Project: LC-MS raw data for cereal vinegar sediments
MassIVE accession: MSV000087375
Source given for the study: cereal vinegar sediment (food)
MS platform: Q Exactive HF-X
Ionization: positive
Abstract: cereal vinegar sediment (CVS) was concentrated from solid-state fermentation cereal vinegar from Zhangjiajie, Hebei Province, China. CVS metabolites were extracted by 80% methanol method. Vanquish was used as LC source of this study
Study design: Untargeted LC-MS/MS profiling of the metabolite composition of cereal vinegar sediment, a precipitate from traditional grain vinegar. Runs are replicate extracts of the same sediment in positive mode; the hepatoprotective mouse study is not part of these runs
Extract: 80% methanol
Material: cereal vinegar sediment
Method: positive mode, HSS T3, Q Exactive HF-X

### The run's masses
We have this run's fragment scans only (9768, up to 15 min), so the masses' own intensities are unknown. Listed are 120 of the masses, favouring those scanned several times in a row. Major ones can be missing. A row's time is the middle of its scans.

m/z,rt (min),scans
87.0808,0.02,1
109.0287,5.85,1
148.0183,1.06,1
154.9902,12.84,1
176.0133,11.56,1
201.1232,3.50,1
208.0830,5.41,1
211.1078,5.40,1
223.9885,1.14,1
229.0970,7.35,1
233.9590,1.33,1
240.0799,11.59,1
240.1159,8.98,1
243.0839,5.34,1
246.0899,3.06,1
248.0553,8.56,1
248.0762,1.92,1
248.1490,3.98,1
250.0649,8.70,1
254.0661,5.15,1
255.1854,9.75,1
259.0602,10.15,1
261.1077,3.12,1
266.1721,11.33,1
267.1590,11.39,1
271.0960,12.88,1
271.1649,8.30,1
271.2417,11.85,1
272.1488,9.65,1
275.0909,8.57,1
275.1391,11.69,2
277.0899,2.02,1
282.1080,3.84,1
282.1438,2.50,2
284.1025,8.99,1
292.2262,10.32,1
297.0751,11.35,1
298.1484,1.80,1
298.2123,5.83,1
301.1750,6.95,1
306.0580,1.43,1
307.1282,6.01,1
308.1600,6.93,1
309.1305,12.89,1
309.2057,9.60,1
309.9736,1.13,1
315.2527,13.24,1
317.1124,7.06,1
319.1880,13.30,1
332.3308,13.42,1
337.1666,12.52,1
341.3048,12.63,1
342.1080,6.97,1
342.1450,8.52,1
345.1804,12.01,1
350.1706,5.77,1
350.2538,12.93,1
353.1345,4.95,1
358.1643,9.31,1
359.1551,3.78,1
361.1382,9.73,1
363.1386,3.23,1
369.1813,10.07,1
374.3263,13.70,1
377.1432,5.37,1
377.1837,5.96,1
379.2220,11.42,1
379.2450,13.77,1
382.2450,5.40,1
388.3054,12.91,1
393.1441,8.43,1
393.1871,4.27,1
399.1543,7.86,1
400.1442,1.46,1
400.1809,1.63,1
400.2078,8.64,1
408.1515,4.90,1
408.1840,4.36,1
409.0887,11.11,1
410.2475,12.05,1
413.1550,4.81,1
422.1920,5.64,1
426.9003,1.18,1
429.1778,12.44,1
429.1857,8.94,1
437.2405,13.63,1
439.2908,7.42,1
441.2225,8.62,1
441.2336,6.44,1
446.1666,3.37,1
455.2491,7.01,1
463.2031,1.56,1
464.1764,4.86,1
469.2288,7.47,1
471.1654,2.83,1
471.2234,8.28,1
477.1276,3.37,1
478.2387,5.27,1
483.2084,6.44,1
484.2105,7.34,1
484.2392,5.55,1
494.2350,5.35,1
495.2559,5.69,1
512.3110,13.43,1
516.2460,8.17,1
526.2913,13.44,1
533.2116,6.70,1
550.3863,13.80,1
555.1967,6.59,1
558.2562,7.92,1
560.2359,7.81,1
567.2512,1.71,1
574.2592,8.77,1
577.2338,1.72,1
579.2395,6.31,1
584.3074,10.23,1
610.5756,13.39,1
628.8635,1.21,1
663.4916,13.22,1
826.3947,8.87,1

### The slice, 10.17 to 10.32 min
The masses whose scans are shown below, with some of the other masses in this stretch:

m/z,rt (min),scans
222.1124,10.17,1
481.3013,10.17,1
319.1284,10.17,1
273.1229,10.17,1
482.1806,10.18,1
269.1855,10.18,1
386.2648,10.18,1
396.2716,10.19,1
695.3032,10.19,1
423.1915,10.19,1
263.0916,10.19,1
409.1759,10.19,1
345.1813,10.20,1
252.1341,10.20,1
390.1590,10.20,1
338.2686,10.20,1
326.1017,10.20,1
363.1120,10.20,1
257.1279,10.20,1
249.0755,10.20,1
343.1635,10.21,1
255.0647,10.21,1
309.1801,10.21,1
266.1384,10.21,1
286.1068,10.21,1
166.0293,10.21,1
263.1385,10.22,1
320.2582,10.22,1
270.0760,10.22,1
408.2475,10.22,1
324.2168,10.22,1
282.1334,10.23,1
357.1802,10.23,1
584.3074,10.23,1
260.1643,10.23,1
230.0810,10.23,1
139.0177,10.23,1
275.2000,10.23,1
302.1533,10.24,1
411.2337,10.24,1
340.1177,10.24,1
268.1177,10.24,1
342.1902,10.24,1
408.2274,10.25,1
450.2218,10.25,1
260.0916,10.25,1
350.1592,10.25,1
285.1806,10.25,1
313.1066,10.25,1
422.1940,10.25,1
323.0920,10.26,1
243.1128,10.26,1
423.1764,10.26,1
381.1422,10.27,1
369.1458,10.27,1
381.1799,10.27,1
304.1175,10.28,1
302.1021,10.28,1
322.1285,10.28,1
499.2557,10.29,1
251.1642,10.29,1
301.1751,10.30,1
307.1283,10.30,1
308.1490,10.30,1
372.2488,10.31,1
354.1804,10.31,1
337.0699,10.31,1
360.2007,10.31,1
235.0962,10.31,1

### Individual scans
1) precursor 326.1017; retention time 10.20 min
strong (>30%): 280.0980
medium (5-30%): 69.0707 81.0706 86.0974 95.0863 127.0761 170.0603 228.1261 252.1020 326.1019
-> Neutral losses: CH2O2 to 280.0980. Fragments: 280.0980 C17H14NO3+, 252.1020 C16H14NO2+, 170.0603 C11H8NO+, 69.0707 C5H9+. Ion C18H16NO5+, likely [M+H]+ of C18H15NO5; structure open. Estimated probability 0.81.

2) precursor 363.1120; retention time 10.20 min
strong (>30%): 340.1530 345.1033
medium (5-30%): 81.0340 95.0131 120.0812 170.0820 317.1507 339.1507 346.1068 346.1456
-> Neutral losses: H2O to 345.1033. Fragments with one fitting formula: 170.0820 C8H12NO3+, 120.0812 C8H10N+, 95.0131 C5H3O2+, 81.0340 C5H5O+.

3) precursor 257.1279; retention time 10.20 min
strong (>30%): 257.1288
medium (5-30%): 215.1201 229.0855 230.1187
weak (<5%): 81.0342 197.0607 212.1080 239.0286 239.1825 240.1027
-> Reads as metal adduct ion. Estimated probability 0.51.

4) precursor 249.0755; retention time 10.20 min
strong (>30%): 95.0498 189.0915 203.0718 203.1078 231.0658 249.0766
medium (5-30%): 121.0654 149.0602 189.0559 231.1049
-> Neutral losses: H2O to 231.0658, CH2O2 to 203.0718, C2H4O2 to 189.0559. Ion C13H13O5+, likely [M+H]+ of C13H12O5; structure open. Estimated probability 0.83.

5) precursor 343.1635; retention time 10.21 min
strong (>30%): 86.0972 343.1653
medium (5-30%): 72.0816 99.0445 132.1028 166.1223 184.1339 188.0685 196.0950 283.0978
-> Fragments with one fitting formula: 132.1028 C6H14NO2+, 99.0445 C5H7O2+, 86.0972 C5H12N+, 72.0816 C4H10N+.

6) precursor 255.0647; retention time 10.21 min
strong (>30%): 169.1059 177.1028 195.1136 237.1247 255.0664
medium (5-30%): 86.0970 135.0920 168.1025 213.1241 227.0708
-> Neutral losses: CO to 227.0708. Fragments with one fitting formula: 135.0920 C8H11N2+, 86.0970 C5H12N+.

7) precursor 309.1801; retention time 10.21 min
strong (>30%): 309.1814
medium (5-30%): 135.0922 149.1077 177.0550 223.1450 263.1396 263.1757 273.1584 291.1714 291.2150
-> Neutral losses: H2O to 291.1714, CH2O2 to 263.1757, C2H6O to 263.1396. Ranked ion formulas (unconfirmed): C16H25N2O4+, score 0.90. Top candidate: [M+H]+ of C16H24N2O4. Assuming C16H25N2O4+: fragment formulas: 291.1714 C16H23N2O3+, 149.1077 C9H13N2+.

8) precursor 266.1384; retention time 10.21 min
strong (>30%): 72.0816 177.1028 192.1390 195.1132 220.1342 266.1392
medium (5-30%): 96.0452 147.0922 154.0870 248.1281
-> Neutral losses: H2O to 248.1281, CH2O2 to 220.1342, C2H2O3 to 192.1390. Composition C14H20NO4+; not identified further. Estimated probability 1.00.

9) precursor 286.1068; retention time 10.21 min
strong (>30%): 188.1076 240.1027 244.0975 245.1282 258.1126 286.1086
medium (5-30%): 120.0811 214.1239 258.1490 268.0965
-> Neutral losses: H2O to 268.0965, CO to 258.1126, C2H2O to 244.0975, CH2O2 to 240.1027. Ion C16H16NO4+, likely [M+H]+ of C16H15NO4; structure open. Estimated probability 0.78.

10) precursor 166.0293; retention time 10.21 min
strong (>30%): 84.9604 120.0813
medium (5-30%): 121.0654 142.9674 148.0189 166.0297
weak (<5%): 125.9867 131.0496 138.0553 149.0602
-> Neutral losses: H2O to 148.0189.

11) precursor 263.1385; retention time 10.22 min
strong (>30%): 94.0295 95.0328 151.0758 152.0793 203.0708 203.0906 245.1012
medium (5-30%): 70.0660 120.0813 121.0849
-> Assigned ions: 203.0708 C12H11O3+, 151.0758 C9H11O2+, 120.0813 C8H10N+, 94.0295 C5H4NO+, 70.0660 C4H8N+. Best ion formula, uncertain: C14H19N2O3+.

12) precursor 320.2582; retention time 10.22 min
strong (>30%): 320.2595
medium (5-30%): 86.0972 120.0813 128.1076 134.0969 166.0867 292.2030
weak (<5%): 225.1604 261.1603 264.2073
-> Peaks explained: 166.0867 C9H12NO2+, 128.1076 C7H14NO+, 120.0813 C8H10N+. Ion C20H34NO2+, likely [M+H]+ of C20H33NO2; structure open. Estimated probability 0.84.

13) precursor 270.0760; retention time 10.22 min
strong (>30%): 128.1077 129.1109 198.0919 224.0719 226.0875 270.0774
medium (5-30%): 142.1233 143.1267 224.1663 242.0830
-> Assigned ions: 226.0875 C14H12NO2+, 224.0719 C14H10NO2+, 198.0919 C13H12NO+. Composition C15H12NO4+; not identified further. Estimated probability 0.98.

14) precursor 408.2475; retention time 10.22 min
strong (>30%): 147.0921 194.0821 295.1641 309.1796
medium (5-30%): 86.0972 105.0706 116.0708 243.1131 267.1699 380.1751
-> Fragments with one fitting formula: 147.0921 C9H11N2+, 116.0708 C5H10NO2+, 105.0706 C8H9+, 86.0972 C5H12N+.

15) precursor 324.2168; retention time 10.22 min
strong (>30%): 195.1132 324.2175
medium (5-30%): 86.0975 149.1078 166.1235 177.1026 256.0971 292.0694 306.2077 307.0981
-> Neutral losses: H2O to 306.2077. Fragments with one fitting formula: 166.1235 C10H16NO+, 149.1078 C9H13N2+.

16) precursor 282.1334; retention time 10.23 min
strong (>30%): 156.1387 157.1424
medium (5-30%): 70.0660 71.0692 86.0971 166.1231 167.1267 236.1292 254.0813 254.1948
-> Neutral losses: CH2O2 to 236.1292. Best ion formula, uncertain: C14H20NO5+.

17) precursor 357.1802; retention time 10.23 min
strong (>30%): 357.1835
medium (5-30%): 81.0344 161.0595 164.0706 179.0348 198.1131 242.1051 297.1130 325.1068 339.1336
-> Best ion formula, uncertain: C20H25N2O4+. Another ion of the same compound would help confirm this. Estimated probability 0.63.

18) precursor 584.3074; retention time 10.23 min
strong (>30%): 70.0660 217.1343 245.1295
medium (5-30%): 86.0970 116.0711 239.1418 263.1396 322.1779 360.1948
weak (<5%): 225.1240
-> Ion C30H42N5O7+, likely [M+H]+ of C30H41N5O7; structure open. Estimated probability 0.99. Likely class: Polypeptides.
Candidates for C30H41N5O7 [M+H]+, with the chance of each: CCC(C)C(NC(=O)C1CCC(=O)N1)C(=O)N1CCCC1C(=O)NC(Cc1ccccc1)C(=O)N1CCCC1C(=O)O (in silico) 0.12 | other 0.88

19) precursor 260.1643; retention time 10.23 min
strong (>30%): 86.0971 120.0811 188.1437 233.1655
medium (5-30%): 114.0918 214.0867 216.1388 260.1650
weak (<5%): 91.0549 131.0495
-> Composition C16H22NO2+; not identified further. Estimated probability 0.94.

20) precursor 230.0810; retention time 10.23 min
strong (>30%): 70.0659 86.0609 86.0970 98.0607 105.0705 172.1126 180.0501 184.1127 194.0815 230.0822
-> Best ion formula, uncertain: C13H12NO3+.

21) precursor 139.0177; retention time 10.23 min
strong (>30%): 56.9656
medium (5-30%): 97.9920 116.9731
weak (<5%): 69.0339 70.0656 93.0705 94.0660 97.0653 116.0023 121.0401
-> Probably not a sample metabolite as such: calcium adduct ion, CaC4H7N2O+. Estimated probability 0.92.

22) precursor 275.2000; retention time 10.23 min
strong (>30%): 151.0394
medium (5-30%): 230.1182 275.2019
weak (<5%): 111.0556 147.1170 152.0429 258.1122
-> Best ion formula, uncertain: C18H27O2+. Another ion of the same compound would help confirm this. Much of the strong signal is not assigned to this ion.

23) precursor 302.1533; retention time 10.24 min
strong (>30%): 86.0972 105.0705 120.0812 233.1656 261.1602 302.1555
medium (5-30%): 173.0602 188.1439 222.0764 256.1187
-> Fragments with one fitting formula: 120.0812 C8H10N+, 105.0705 C8H9+, 86.0972 C5H12N+.

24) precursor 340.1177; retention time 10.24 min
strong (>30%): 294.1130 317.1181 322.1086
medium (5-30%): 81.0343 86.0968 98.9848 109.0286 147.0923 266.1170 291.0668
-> Neutral losses: H2O to 322.1086, CH2O2 to 294.1130. Fragments with one fitting formula: 147.0923 C9H11N2+, 109.0286 C6H5O2+, 86.0968 C5H12N+, 81.0343 C5H5O+.

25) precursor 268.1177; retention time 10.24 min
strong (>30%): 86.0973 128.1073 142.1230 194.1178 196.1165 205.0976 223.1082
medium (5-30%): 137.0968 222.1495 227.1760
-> Composition C13H18NO5+; not identified further. Estimated probability 0.96.

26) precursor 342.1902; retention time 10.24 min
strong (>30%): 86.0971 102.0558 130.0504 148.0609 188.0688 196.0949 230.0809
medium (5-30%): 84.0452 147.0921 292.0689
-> Fragments: 148.0609 C5H10NO4+, 102.0558 C4H8NO2+, 86.0971 C5H12N+. Ion C17H28NO6+, likely [M+H]+ of C17H27NO6; structure open. Estimated probability 0.85.

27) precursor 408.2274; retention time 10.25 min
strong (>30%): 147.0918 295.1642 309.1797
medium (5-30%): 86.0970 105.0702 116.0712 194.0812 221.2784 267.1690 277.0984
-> Fragments with one fitting formula: 116.0712 C5H10NO2+, 105.0702 C8H9+, 86.0970 C5H12N+.

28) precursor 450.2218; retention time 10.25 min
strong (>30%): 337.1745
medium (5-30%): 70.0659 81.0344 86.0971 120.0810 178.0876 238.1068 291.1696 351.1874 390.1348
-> Fragments with one fitting formula: 120.0810 C8H10N+, 86.0971 C5H12N+, 70.0659 C4H8N+.

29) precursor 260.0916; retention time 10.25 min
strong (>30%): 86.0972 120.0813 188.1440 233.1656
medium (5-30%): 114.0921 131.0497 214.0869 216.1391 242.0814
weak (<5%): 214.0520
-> Neutral losses: CH2O2 to 214.0869. Ion C14H14NO4+, likely [M+H]+ of C14H13NO4; structure open.

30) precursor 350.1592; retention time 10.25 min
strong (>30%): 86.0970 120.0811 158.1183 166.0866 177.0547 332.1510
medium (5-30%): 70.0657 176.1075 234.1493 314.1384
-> Neutral losses: H2O to 332.1510. Fragments with one fitting formula: 158.1183 C8H16NO2+, 120.0811 C8H10N+, 86.0970 C5H12N+, 70.0657 C4H8N+.

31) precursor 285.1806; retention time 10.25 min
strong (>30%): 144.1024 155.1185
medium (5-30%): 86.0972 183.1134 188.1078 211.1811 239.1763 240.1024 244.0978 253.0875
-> Composition C14H25N2O4+; not identified further. Estimated probability 0.97.

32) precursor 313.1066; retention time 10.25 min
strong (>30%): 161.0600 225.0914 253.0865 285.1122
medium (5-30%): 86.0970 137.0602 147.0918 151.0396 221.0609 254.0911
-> Neutral losses: CO to 285.1122, C2H4O2 to 253.0865. Fragments with one fitting formula: 147.0918 C9H11N2+, 86.0970 C5H12N+. Ranked ion formulas (unconfirmed): C10H21N2O7S+, score 0.11.

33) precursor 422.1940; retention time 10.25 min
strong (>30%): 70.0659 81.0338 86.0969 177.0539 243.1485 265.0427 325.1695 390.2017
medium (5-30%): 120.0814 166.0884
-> Fragments with one fitting formula: 120.0814 C8H10N+, 86.0969 C5H12N+, 81.0338 C5H5O+, 70.0659 C4H8N+.

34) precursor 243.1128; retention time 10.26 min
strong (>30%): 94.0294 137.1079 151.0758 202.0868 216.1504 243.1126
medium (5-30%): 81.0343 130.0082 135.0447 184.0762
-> Assigned product ions: 151.0758 C9H11O2+, 94.0294 C5H4NO+. Composition C14H15N2O2+; not identified further. Estimated probability 0.99.

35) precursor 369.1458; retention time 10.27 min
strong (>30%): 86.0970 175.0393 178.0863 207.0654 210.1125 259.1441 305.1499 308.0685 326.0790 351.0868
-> Fragments with one fitting formula: 86.0970 C5H12N+.

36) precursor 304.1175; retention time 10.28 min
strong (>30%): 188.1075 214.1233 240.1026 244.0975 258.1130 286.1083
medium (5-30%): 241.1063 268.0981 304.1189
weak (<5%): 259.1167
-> Ion C16H18NO5+, likely [M+H]+ of C16H17NO5; structure open. Estimated probability 0.75.

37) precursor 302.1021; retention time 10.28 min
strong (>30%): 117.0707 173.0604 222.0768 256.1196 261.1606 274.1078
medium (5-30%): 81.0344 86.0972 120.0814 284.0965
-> Fragment formulas: 274.1078 C15H16NO4+, 222.0768 C11H12NO4+, 173.0604 C11H9O2+, 120.0814 C8H10N+, 117.0707 C9H9+, 81.0344 C5H5O+. Composition C16H16NO5+; not identified further. Estimated probability 0.93.

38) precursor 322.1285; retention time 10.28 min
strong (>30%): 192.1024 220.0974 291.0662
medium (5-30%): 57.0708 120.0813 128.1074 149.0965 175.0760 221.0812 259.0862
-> Fragments: 221.0812 C12H13O4+, 220.0974 C12H14NO3+, 192.1024 C11H14NO2+, 149.0965 C10H13O+. Ion C16H20NO6+, likely [M+H]+ of C16H19NO6; structure open. Estimated probability 0.91.

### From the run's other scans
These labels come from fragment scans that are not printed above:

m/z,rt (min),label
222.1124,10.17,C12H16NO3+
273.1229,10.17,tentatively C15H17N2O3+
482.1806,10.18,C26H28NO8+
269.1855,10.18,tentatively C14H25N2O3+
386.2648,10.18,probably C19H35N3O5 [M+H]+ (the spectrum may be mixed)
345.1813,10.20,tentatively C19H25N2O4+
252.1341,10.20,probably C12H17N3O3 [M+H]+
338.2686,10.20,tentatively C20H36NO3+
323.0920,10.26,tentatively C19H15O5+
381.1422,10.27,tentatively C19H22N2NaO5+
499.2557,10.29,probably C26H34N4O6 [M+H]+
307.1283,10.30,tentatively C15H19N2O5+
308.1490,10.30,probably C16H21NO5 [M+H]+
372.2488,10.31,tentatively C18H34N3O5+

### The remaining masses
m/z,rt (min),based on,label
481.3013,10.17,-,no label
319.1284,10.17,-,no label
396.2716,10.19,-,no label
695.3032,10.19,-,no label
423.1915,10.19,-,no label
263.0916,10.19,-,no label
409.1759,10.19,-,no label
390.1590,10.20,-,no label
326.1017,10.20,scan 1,probably C18H15NO5 [M+H]+
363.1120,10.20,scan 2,no label
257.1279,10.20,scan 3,probably a metal adduct ion
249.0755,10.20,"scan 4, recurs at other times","probably C13H12O5 [M+H]+ (perhaps background, or a peak's tail)"
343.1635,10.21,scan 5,no label
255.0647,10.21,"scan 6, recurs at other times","no label (perhaps background, or a peak's tail)"
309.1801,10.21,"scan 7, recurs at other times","no label (perhaps background, or a peak's tail)"
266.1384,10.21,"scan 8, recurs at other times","C14H20NO4+ (perhaps background, or a peak's tail)"
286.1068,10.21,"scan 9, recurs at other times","probably C16H15NO4 [M+H]+ (perhaps background, or a peak's tail)"
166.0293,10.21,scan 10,no label
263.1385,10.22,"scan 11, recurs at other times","tentatively C14H19N2O3+ (perhaps background, or a peak's tail)"
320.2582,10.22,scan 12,probably C20H33NO2 [M+H]+
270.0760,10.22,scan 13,C15H12NO4+
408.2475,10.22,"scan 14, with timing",probably [M+Na]+ of the molecule that gives 386.2648 (C19H35N3O5)
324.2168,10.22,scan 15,no label
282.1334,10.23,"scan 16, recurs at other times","tentatively C14H20NO5+ (perhaps background, or a peak's tail)"
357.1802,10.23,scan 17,tentatively C20H25N2O4+
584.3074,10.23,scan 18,probably C30H41N5O7 [M+H]+
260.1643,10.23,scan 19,C16H22NO2+
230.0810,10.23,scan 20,tentatively C13H12NO3+
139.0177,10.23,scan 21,probably a calcium adduct ion
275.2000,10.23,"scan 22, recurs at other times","tentatively C18H27O2+ (the spectrum may be mixed) (perhaps background, or a peak's tail)"
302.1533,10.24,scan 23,no label
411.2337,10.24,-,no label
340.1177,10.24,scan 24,no label
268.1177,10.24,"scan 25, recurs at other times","C13H18NO5+ (perhaps background, or a peak's tail)"
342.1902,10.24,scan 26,probably C17H27NO6 [M+H]+
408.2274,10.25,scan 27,no label
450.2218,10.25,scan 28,no label
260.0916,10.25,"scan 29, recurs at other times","probably C14H13NO4 [M+H]+ (perhaps background, or a peak's tail)"
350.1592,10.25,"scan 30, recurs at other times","no label (perhaps background, or a peak's tail)"
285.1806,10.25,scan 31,C14H25N2O4+
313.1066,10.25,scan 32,no label
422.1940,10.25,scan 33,no label
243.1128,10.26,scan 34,C14H15N2O2+
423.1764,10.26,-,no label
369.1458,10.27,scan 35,no label
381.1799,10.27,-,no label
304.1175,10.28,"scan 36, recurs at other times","probably C16H17NO5 [M+H]+ (perhaps background, or a peak's tail)"
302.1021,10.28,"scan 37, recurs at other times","C16H16NO5+ (perhaps background, or a peak's tail)"
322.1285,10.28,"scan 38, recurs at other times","probably C16H19NO6 [M+H]+ (perhaps background, or a peak's tail)"
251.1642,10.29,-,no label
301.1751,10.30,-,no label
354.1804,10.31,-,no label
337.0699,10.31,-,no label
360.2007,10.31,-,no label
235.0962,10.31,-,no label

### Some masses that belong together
- At 10.18 min, 2 masses probably come from one molecule, C19H35N3O5: 386.2648 [M+H]+ and 408.2475 [M+Na]+.